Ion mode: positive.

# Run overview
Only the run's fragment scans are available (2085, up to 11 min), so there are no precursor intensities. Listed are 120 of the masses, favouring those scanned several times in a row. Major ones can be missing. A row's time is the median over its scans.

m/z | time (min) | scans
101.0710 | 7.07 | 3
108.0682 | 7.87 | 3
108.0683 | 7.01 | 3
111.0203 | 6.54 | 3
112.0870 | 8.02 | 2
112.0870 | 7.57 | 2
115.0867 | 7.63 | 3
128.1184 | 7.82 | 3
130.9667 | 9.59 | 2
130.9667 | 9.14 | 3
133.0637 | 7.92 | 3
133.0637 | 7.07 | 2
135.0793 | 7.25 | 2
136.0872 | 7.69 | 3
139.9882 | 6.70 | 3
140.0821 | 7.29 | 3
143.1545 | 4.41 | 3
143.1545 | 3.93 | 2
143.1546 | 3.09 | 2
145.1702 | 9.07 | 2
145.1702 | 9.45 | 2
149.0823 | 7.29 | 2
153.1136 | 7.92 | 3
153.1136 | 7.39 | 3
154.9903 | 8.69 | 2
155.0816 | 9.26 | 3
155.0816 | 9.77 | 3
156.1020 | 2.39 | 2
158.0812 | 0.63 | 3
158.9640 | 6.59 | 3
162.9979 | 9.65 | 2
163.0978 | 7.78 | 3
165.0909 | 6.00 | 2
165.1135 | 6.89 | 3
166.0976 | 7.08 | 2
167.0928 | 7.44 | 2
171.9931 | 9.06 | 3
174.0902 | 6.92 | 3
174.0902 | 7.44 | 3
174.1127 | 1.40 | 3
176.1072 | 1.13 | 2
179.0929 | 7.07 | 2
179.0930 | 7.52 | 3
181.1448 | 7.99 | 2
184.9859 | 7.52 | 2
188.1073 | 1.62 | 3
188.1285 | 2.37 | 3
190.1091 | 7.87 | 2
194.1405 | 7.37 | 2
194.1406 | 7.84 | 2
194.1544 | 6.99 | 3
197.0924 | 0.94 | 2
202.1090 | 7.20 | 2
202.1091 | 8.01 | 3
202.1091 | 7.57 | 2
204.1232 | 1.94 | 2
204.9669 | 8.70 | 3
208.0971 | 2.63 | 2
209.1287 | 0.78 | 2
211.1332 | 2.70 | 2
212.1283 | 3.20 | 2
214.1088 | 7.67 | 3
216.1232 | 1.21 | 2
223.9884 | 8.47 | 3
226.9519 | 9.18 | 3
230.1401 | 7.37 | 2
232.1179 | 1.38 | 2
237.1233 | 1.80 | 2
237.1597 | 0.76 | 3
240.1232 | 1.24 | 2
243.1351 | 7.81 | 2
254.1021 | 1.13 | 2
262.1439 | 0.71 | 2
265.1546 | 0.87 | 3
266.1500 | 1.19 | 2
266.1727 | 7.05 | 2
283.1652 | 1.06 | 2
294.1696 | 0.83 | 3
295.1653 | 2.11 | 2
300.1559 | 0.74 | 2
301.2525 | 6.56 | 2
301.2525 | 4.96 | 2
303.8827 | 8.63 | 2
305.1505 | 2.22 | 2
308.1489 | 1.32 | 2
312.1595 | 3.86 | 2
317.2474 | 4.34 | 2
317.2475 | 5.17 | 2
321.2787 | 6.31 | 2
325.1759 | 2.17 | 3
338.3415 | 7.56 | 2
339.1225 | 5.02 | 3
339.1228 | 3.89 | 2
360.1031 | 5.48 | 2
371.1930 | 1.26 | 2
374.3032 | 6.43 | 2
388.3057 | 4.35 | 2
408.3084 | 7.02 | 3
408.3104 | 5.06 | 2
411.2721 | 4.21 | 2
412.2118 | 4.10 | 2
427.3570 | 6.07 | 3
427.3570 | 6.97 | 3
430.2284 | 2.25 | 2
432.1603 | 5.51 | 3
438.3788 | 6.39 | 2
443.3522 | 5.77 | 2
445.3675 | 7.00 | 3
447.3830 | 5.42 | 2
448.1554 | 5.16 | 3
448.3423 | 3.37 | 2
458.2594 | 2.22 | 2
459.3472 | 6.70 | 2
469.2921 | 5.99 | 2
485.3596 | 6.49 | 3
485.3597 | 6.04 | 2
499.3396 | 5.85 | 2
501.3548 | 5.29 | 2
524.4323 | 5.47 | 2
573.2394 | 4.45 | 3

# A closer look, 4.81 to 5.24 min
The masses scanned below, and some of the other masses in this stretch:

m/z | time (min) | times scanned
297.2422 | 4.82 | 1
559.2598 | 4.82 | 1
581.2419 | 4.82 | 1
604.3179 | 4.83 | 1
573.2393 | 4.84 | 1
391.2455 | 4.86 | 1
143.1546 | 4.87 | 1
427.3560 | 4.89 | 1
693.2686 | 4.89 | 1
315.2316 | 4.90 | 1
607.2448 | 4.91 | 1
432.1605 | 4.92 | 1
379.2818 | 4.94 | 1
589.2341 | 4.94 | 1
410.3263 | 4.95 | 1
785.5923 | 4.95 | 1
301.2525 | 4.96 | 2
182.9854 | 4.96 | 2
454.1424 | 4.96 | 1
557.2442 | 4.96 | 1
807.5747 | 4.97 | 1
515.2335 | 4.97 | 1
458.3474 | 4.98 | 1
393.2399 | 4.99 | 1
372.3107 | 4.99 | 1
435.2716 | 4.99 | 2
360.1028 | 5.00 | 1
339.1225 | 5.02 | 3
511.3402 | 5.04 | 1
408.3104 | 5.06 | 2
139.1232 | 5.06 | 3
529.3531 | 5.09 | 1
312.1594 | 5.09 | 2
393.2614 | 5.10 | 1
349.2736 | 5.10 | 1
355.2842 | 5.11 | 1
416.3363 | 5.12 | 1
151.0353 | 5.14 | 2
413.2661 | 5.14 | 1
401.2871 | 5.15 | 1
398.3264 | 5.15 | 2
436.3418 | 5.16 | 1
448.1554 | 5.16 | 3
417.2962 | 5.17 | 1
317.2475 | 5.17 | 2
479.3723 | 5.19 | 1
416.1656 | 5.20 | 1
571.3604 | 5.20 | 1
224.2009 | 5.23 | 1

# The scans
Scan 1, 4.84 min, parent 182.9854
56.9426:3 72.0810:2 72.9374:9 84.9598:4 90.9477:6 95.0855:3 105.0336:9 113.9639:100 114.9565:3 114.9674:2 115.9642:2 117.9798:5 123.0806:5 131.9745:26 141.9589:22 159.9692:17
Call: Likely inorganic or metal-containing ion.

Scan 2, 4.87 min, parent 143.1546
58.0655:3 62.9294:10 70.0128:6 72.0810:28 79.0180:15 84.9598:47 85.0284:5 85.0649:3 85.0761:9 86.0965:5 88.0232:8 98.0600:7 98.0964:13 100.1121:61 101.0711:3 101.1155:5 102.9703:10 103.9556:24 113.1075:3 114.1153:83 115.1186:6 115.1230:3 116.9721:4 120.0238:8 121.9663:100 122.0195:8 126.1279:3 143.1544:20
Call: C8H19N2+; most likely C8H18N2 as [M+H]+. No structure assigned.

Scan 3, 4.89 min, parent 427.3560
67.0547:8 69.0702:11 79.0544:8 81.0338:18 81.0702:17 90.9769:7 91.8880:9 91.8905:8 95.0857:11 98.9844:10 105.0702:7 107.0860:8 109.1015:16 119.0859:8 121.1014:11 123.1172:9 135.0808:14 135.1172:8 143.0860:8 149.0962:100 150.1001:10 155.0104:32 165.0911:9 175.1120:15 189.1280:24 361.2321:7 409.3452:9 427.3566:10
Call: Tentative composition C29H47O2+. This scan alone may not settle the call.
Peak assignments:
  67.0547: C5H7+
  69.0702: C5H9+
  79.0544: C6H7+
  81.0338: C5H5O+
  81.0702: C6H9+
  95.0857: C7H11+
  105.0702: C8H9+
  107.0860: C8H11+
  109.1015: C8H13+
  119.0859: C9H11+
  121.1014: C9H13+
  123.1172: C9H15+
  135.0808: C9H11O+
  135.1172: C10H15+
  143.0860: C11H11+
  149.0962: C10H13O+
  165.0911: C10H13O2+
  175.1120: C12H15O+
  189.1280: C13H17O+
  427.3566: C29H47O2+ (precursor)

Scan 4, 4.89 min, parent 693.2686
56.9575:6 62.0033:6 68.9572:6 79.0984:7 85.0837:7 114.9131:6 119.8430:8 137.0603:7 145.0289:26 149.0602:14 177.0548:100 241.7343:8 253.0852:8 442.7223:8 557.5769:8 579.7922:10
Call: Formula candidates: C41H41O10+ 0.17. Low-mass fragments fit 137.0603 C8H9O2+.

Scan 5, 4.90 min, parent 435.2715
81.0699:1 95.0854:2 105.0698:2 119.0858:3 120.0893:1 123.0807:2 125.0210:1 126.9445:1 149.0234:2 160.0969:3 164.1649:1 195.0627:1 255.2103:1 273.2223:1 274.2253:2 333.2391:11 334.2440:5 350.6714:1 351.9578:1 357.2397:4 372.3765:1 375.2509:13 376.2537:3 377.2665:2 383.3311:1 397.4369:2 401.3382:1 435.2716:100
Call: Tentative composition C23H40NaO6+.
Peak assignments:
  81.0699: C6H9+
  95.0854: C7H11+
  105.0698: C8H9+
  119.0858: C9H11+
  123.0807: C8H11O+
  125.0210: C4H6NaO3+
  149.0234: C8H5O3+
  195.0627: C8H12NaO4+
  273.2223: C19H29O+
  357.2397: C21H34NaO3+ (loss of C2H6O3)
  375.2509: C21H36NaO4+ (loss of C2H4O2)
  377.2665: C21H38NaO4+ (loss of C2H2O2)
  435.2716: C23H40NaO6+ (precursor)

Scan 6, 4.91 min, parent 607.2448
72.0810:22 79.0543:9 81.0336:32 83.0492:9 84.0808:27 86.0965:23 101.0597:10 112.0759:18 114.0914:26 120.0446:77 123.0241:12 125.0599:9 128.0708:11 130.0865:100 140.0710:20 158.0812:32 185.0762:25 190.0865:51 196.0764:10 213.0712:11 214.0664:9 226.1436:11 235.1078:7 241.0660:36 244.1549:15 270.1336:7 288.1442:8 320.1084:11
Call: Low-mass fragments fit 158.0812 C7H12NO3+, 140.0710 C7H10NO2+, 130.0865 C6H12NO2+, 128.0708 C6H10NO2+, 125.0599 C7H9O2+, 114.0914 C6H12NO+, 112.0759 C6H10NO+, 101.0597 C5H9O2+, 86.0965 C5H12N+, 84.0808 C5H10N+, 83.0492 C5H7O+, 81.0336 C5H5O+, 79.0543 C6H7+, 72.0810 C4H10N+.

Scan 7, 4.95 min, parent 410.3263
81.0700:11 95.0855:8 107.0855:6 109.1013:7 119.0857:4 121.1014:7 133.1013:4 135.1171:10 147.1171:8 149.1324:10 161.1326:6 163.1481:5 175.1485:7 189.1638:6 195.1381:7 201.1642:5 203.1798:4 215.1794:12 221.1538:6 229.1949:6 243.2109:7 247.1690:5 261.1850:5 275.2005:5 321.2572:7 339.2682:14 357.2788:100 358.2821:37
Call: Putatively Deoxycholic acid (C24H40O4, [M+NH4]+): CC(CCC(=O)O)C1CCC2C3CCC4CC(O)CCC4(C)C3CC(O)C12C Could also be ChenoDeoxyCholic acid (CC(CCC(=O)O)C1CCC2C3C(O)CC4CC(O)CCC4(C)C3CCC12C).
Peak assignments:
  81.0700: C6H9+
  95.0855: C7H11+
  107.0855: C8H11+
  109.1013: C8H13+
  119.0857: C9H11+
  121.1014: C9H13+
  133.1013: C10H13+
  135.1171: C10H15+
  147.1171: C11H15+
  149.1324: C11H17+
  161.1326: C12H17+
  163.1481: C12H19+
  175.1485: C13H19+
  189.1638: C14H21+
  195.1381: C12H19O2+
  201.1642: C15H21+
  215.1794: C16H23+
  221.1538: C14H21O2+
  321.2572: C24H33+
  339.2682: C24H35O+
  357.2788: C24H37O2+ (loss of 2 H2O + NH3)

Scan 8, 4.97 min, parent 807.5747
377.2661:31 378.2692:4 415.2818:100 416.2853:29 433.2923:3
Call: Elutes with scan 7, and the two masses fit one molecule, C24H40O4, as [M+NH4]+ there and [2M+Na]+ here. That would make the ion C48H80NaO8+.
Peak assignments:
  377.2661: C21H38NaO4+
  415.2818: C24H40NaO4+

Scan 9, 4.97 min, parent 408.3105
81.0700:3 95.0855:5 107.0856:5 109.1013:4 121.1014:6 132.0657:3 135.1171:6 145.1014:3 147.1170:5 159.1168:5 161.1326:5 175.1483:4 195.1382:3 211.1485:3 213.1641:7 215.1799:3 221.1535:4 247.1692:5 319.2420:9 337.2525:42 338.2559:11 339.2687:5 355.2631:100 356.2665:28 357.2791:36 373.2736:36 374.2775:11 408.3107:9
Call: Tentatively 7alpha-hydroxy-3-oxo-5beta-cholan-24-oate, CC(CCC(=O)O)C1CCC2C3C(O)CC4CC(=O)CCC4(C)C3CCC12C or a related isomer (C24H38O4, [M+NH4]+). Class: Steroids and steroid derivatives.
Ranked candidates for C24H38O4 [M+NH4]+:
  7alpha-hydroxy-3-oxo-5beta-cholan-24-oate, CC(CCC(=O)O)C1CCC2C3C(O)CC4CC(=O)CCC4(C)C3CCC12C: 0.42
  12alpha-hydroxy-3-oxo-5beta-cholan-24-oate, CC(CCC(=O)O)C1CCC2C3CCC4CC(=O)CCC4(C)C3CC(O)C12C: 0.24
  3beta-Hydroxy-11-oxo-5beta-cholan-24-oic Acid, CC(CCC(=O)O)C1CCC2C3CCC4CC(O)CCC4(C)C3C(=O)CC12C: 0.06
  CC(CCC(=O)O)C1CCC2C3CC(=O)C4CC(O)CCC4(C)C3CCC12C: 0.05
  other: 0.23
Peak assignments:
  95.0855: C7H11+
  107.0856: C8H11+
  121.1014: C9H13+
  135.1171: C10H15+
  147.1170: C11H15+
  159.1168: C12H15+
  161.1326: C12H17+
  213.1641: C16H21+
  247.1692: C16H23O2+
  319.2420: C24H31+
  337.2525: C24H33O+
  355.2631: C24H35O2+ (loss of 2 H2O + NH3)
  373.2736: C24H37O3+ (loss of H2O + NH3)
  408.3107: C24H42NO4+ (precursor)

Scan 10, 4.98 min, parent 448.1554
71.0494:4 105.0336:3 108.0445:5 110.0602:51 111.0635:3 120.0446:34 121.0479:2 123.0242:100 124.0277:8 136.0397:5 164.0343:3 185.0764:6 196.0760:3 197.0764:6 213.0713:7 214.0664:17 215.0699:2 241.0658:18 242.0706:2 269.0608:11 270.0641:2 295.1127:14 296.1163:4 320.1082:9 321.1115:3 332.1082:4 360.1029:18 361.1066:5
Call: Tentative composition C26H23FNO5+.
Peak assignments:
  108.0445: C6H6NO+
  110.0602: C6H8NO+
  120.0446: C7H6NO+
  123.0242: C7H4FO+
  185.0764: C13H10F+
  197.0764: C14H10F+
  213.0713: C14H10FO+

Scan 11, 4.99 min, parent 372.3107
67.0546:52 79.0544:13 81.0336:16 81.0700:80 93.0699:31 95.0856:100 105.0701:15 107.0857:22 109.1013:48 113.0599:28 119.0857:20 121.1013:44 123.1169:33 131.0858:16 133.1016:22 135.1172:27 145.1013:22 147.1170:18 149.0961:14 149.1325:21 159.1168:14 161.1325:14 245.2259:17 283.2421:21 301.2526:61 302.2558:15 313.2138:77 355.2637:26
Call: C21H42NO4+; most likely C21H38O4 as [M+NH4]+. No structure assigned.
Peak assignments:
  67.0546: C5H7+
  79.0544: C6H7+
  81.0336: C5H5O+
  81.0700: C6H9+
  93.0699: C7H9+
  95.0856: C7H11+
  105.0701: C8H9+
  107.0857: C8H11+
  109.1013: C8H13+
  113.0599: C6H9O2+
  119.0857: C9H11+
  121.1013: C9H13+
  123.1169: C9H15+
  131.0858: C10H11+
  133.1016: C10H13+
  135.1172: C10H15+
  145.1013: C11H13+
  147.1170: C11H15+
  149.0961: C10H13O+
  149.1325: C11H17+
  159.1168: C12H15+
  161.1325: C12H17+
  245.2259: C18H29+
  283.2421: C21H31+
  301.2526: C21H33O+

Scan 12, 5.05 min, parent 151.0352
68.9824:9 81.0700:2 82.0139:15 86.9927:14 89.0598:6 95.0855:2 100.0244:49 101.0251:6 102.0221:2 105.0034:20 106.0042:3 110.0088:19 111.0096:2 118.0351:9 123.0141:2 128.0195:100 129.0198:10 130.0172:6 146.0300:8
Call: Probably not a sample metabolite as such: magnesium adduct ion, MgC5H7N2O2+.

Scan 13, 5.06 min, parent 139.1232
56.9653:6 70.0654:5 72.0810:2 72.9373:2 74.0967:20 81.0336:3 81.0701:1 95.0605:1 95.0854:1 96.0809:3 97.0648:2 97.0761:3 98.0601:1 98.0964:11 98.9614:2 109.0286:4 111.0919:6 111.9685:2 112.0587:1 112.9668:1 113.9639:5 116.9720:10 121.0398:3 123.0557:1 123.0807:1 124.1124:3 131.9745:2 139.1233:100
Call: Tentative composition C8H15N2+. This scan alone may not settle the call.
Peak assignments:
  70.0654: C4H8N+ (loss of C4H7N)
  72.0810: C4H10N+ (loss of C4H5N)
  74.0967: C4H12N+ (loss of C4H3N)
  81.0701: C6H9+ (loss of C2H6N2)
  95.0605: C5H7N2+ (loss of C3H8)
  95.0854: C7H11+ (loss of CH4N2)
  96.0809: C6H10N+ (loss of C2H5N)
  97.0761: C5H9N2+ (loss of C3H6)
  98.0964: C6H12N+ (loss of C2H3N)
  111.0919: C6H11N2+ (loss of C2H4)
  139.1233: C8H15N2+ (precursor)

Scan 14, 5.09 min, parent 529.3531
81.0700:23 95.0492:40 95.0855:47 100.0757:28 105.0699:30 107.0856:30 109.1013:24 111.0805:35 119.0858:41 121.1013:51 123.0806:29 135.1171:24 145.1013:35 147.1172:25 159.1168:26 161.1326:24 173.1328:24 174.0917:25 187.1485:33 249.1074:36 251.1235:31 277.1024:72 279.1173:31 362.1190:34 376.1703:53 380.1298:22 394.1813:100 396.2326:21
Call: Tentative composition C32H49O6+.
Ranked candidates for C32H48O6 [M+H]+:
  Alisol C monoacetate, CC(=O)OC(CC(C)C1=C2CC(O)C3C4(C)CCC(=O)C(C)(C)C4CCC3(C)C2(C)CC1=O)C1OC1(C)C: 0.43
  other: 0.57
Peak assignments:
  81.0700: C6H9+
  95.0492: C6H7O+
  95.0855: C7H11+
  105.0699: C8H9+
  107.0856: C8H11+
  109.1013: C8H13+
  111.0805: C7H11O+
  119.0858: C9H11+
  121.1013: C9H13+
  123.0806: C8H11O+
  135.1171: C10H15+
  145.1013: C11H13+
  147.1172: C11H15+
  159.1168: C12H15+
  161.1326: C12H17+
  173.1328: C13H17+
  187.1485: C14H19+
  279.1173: C22H15+

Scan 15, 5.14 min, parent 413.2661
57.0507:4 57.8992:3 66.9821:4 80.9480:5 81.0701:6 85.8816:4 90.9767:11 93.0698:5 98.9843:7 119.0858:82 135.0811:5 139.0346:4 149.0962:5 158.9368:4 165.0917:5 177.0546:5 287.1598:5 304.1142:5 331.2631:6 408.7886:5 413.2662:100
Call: Appears at about the same time as scan 9, and together they fit one molecule, C24H38O4, as [M+NH4]+ there and [M+Na]+ here. Tentatively 7alpha-hydroxy-3-oxo-5beta-cholan-24-oate, CC(CCC(=O)O)C1CCC2C3C(O)CC4CC(=O)CCC4(C)C3CCC12C or a related isomer (C24H38O4, [M+Na]+). This scan alone may not settle the call.
Ranked candidates for C24H38O4 [M+Na]+:
  7alpha-hydroxy-3-oxo-5beta-cholan-24-oate, CC(CCC(=O)O)C1CCC2C3C(O)CC4CC(=O)CCC4(C)C3CCC12C: 0.19
  CC(CCC(=O)O)C1CCC2C3CC(=O)C4CC(O)CCC4(C)C3CCC12C: 0.12
  Apocholic acid, CC(CCC(=O)O)C1CCC2=C3CCC4CC(O)CCC4(C)C3CC(O)C21C: 0.10
  3beta-Hydroxy-11-oxo-5beta-cholan-24-oic Acid, CC(CCC(=O)O)C1CCC2C3CCC4CC(O)CCC4(C)C3C(=O)CC12C: 0.05
  other: 0.54
Peak assignments:
  81.0701: C6H9+
  93.0698: C7H9+
  119.0858: C9H11+
  135.0811: C9H11O+
  149.0962: C10H13O+
  165.0917: C10H13O2+
  177.0546: C10H9O3+
  331.2631: C22H35O2+ (loss of C2H3NaO2)
  413.2662: C24H38NaO4+ (precursor)

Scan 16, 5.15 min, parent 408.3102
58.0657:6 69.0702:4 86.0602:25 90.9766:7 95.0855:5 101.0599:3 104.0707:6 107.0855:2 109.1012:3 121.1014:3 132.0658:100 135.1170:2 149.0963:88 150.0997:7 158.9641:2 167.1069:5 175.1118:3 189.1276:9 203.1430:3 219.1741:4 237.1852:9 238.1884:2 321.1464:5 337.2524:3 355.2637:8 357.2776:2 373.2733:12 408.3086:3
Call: Tentative composition C24H42NO4+.
Peak assignments:
  58.0657: C3H8N+
  86.0602: C4H8NO+
  95.0855: C7H11+
  104.0707: C4H10NO2+
  132.0658: C5H10NO3+
  149.0963: C10H13O+
  167.1069: C10H15O2+
  189.1276: C13H17O+
  237.1852: C15H25O2+
  355.2637: C24H35O2+ (loss of 2 H2O + NH3)
  373.2733: C24H37O3+ (loss of H2O + NH3)
  408.3086: C24H42NO4+ (precursor)

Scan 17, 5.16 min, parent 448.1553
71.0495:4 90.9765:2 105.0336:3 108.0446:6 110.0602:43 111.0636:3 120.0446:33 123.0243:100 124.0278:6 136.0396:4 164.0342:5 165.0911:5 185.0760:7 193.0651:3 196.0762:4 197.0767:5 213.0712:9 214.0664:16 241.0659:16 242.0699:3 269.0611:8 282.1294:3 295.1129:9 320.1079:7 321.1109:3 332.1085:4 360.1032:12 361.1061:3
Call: Tentative composition C26H23FNO5+.
Peak assignments:
  108.0446: C6H6NO+
  110.0602: C6H8NO+
  120.0446: C7H6NO+
  123.0243: C7H4FO+
  136.0396: C7H6NO2+
  164.0342: C8H6NO3+
  165.0911: C10H13O2+
  185.0760: C13H10F+
  197.0767: C14H10F+
  213.0712: C14H10FO+
  214.0664: C13H9FNO+
  269.0611: C16H10FO3+

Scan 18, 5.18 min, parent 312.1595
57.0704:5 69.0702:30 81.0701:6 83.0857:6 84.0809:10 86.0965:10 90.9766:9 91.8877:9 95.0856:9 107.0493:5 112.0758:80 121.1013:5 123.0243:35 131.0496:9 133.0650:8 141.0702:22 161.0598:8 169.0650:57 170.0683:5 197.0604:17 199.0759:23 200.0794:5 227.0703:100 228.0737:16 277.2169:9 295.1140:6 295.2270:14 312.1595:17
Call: [M+H]+ of C19H21NO3; best candidate, uncertain: Piperettine, O=C(C=CC=CC=Cc1ccc2c(c1)OCO2)N1CCCCC1. Class: Benzodioxoles.
Ranked candidates for C19H21NO3 [M+H]+:
  Piperettine, O=C(C=CC=CC=Cc1ccc2c(c1)OCO2)N1CCCCC1: 0.54
  other: 0.46
Peak assignments:
  57.0704: C4H9+
  69.0702: C5H9+
  81.0701: C6H9+
  83.0857: C6H11+
  84.0809: C5H10N+
  86.0965: C5H12N+
  95.0856: C7H11+
  107.0493: C7H7O+
  112.0758: C6H10NO+
  121.1013: C9H13+
  131.0496: C9H7O+
  133.0650: C9H9O+
  141.0702: C11H9+
  161.0598: C10H9O2+
  169.0650: C12H9O+
  197.0604: C13H9O2+
  199.0759: C13H11O2+
  227.0703: C14H11O3+ (loss of C5H11N)
  312.1595: C19H22NO3+ (precursor)

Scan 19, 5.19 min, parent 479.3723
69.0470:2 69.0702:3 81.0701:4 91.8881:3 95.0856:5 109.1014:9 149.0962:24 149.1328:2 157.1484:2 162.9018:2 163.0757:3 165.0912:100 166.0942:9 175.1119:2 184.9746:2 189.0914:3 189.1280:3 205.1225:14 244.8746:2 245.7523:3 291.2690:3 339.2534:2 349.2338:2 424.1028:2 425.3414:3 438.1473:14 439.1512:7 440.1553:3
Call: C29H51O5+; most likely C29H50O5 as [M+H]+. No structure assigned. Class: Prenol lipids.
Peak assignments:
  81.0701: C6H9+
  95.0856: C7H11+
  109.1014: C8H13+
  149.0962: C10H13O+
  165.0912: C10H13O2+
  205.1225: C13H17O2+

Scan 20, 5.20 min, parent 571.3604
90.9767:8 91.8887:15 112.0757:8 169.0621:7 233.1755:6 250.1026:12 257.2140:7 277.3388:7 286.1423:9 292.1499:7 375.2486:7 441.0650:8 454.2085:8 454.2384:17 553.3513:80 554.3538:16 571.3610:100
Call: Tentative composition C32H52NaO7+.
Peak assignments:
  169.0621: C10H10NaO+
  233.1755: C12H25O4+
  286.1423: C14H22O6+•
  553.3513: C32H50NaO6+ (loss of H2O)
  571.3610: C32H52NaO7+ (precursor)

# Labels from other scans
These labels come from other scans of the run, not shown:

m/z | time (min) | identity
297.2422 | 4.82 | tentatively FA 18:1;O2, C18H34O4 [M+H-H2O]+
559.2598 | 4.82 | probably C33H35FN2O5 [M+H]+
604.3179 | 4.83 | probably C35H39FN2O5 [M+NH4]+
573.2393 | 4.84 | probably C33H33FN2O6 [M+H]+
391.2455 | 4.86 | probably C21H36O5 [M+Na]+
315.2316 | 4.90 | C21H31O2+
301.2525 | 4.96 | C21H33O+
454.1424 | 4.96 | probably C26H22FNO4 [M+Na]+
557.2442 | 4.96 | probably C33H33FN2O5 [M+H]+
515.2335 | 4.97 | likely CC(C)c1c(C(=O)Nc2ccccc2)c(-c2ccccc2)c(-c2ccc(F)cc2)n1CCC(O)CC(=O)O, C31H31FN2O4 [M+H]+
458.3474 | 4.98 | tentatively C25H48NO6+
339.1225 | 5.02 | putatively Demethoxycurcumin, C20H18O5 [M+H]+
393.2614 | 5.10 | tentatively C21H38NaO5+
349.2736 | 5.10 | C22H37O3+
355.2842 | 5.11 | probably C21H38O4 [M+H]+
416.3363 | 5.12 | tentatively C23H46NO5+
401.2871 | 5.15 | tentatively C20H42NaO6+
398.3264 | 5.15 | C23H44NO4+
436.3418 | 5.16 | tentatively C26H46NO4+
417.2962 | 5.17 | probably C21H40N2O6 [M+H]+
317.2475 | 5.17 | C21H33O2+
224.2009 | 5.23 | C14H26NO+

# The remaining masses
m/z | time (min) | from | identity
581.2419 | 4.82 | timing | probably [M+Na]+ of the molecule that gives 559.2598 (C33H35FN2O5)
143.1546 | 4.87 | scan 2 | probably C8H18N2 [M+H]+
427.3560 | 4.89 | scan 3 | tentatively C29H47O2+
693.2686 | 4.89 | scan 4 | unlabelled
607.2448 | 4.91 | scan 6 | unlabelled
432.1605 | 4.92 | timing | probably [M+H]+ of the molecule that gives 454.1424 (C26H22FNO4)
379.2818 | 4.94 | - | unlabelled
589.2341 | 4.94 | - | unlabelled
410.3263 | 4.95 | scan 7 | putatively Deoxycholic acid or an isomer, C24H40O4 [M+NH4]+
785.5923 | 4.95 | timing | probably [2M+H]+ of the molecule that gives 410.3263 (putatively Deoxycholic acid or an isomer)
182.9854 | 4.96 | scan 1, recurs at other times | probably an inorganic or metal-containing ion (perhaps background, or a peak's tail)
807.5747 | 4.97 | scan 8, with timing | probably [2M+Na]+ of the molecule that gives 410.3263 (putatively Deoxycholic acid or an isomer)
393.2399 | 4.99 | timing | probably [M+K]+ of the molecule that gives 372.3107 (C21H38O4)
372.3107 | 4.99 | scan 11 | probably C21H38O4 [M+NH4]+
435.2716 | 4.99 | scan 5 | tentatively C23H40NaO6+
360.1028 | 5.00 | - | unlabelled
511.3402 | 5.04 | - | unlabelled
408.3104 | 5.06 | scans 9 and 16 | tentatively 7alpha-hydroxy-3-oxo-5beta-cholan-24-oate or an isomer, C24H38O4 [M+NH4]+
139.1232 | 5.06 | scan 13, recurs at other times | tentatively C8H15N2+ (perhaps background, or a peak's tail)
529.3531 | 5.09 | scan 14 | tentatively C32H49O6+
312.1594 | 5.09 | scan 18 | tentatively Piperettine, C19H21NO3 [M+H]+
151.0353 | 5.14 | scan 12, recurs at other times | probably a magnesium adduct ion (perhaps background, or a peak's tail)
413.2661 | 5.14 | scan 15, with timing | probably [M+Na]+ of the molecule that gives 408.3104 (tentatively 7alpha-hydroxy-3-oxo-5beta-cholan-24-oate or an isomer)
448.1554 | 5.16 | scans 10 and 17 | tentatively C26H23FNO5+
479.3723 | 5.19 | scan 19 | probably C29H50O5 [M+H]+
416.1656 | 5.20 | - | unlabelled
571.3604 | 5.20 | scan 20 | tentatively C32H52NaO7+

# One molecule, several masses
- At 4.82 min, 2 masses probably come from one molecule, C33H35FN2O5: 559.2598 [M+H]+ and 581.2419 [M+Na]+.
- At 4.95 min, 3 masses probably come from one molecule, putatively Deoxycholic acid or an isomer (C24H40O4): 410.3263 [M+NH4]+, 785.5923 [2M+H]+ and 807.5747 [2M+Na]+.
- At 4.96 min, 2 masses probably come from one molecule, C26H22FNO4: 454.1424 [M+Na]+ and 432.1605 [M+H]+.
- At 4.99 min, 2 masses probably come from one molecule, C21H38O4: 372.3107 [M+NH4]+ and 393.2399 [M+K]+.
- At 5.06 min, 2 masses probably come from one molecule, tentatively 7alpha-hydroxy-3-oxo-5beta-cholan-24-oate or an isomer (C24H38O4): 408.3104 [M+NH4]+ and 413.2661 [M+Na]+.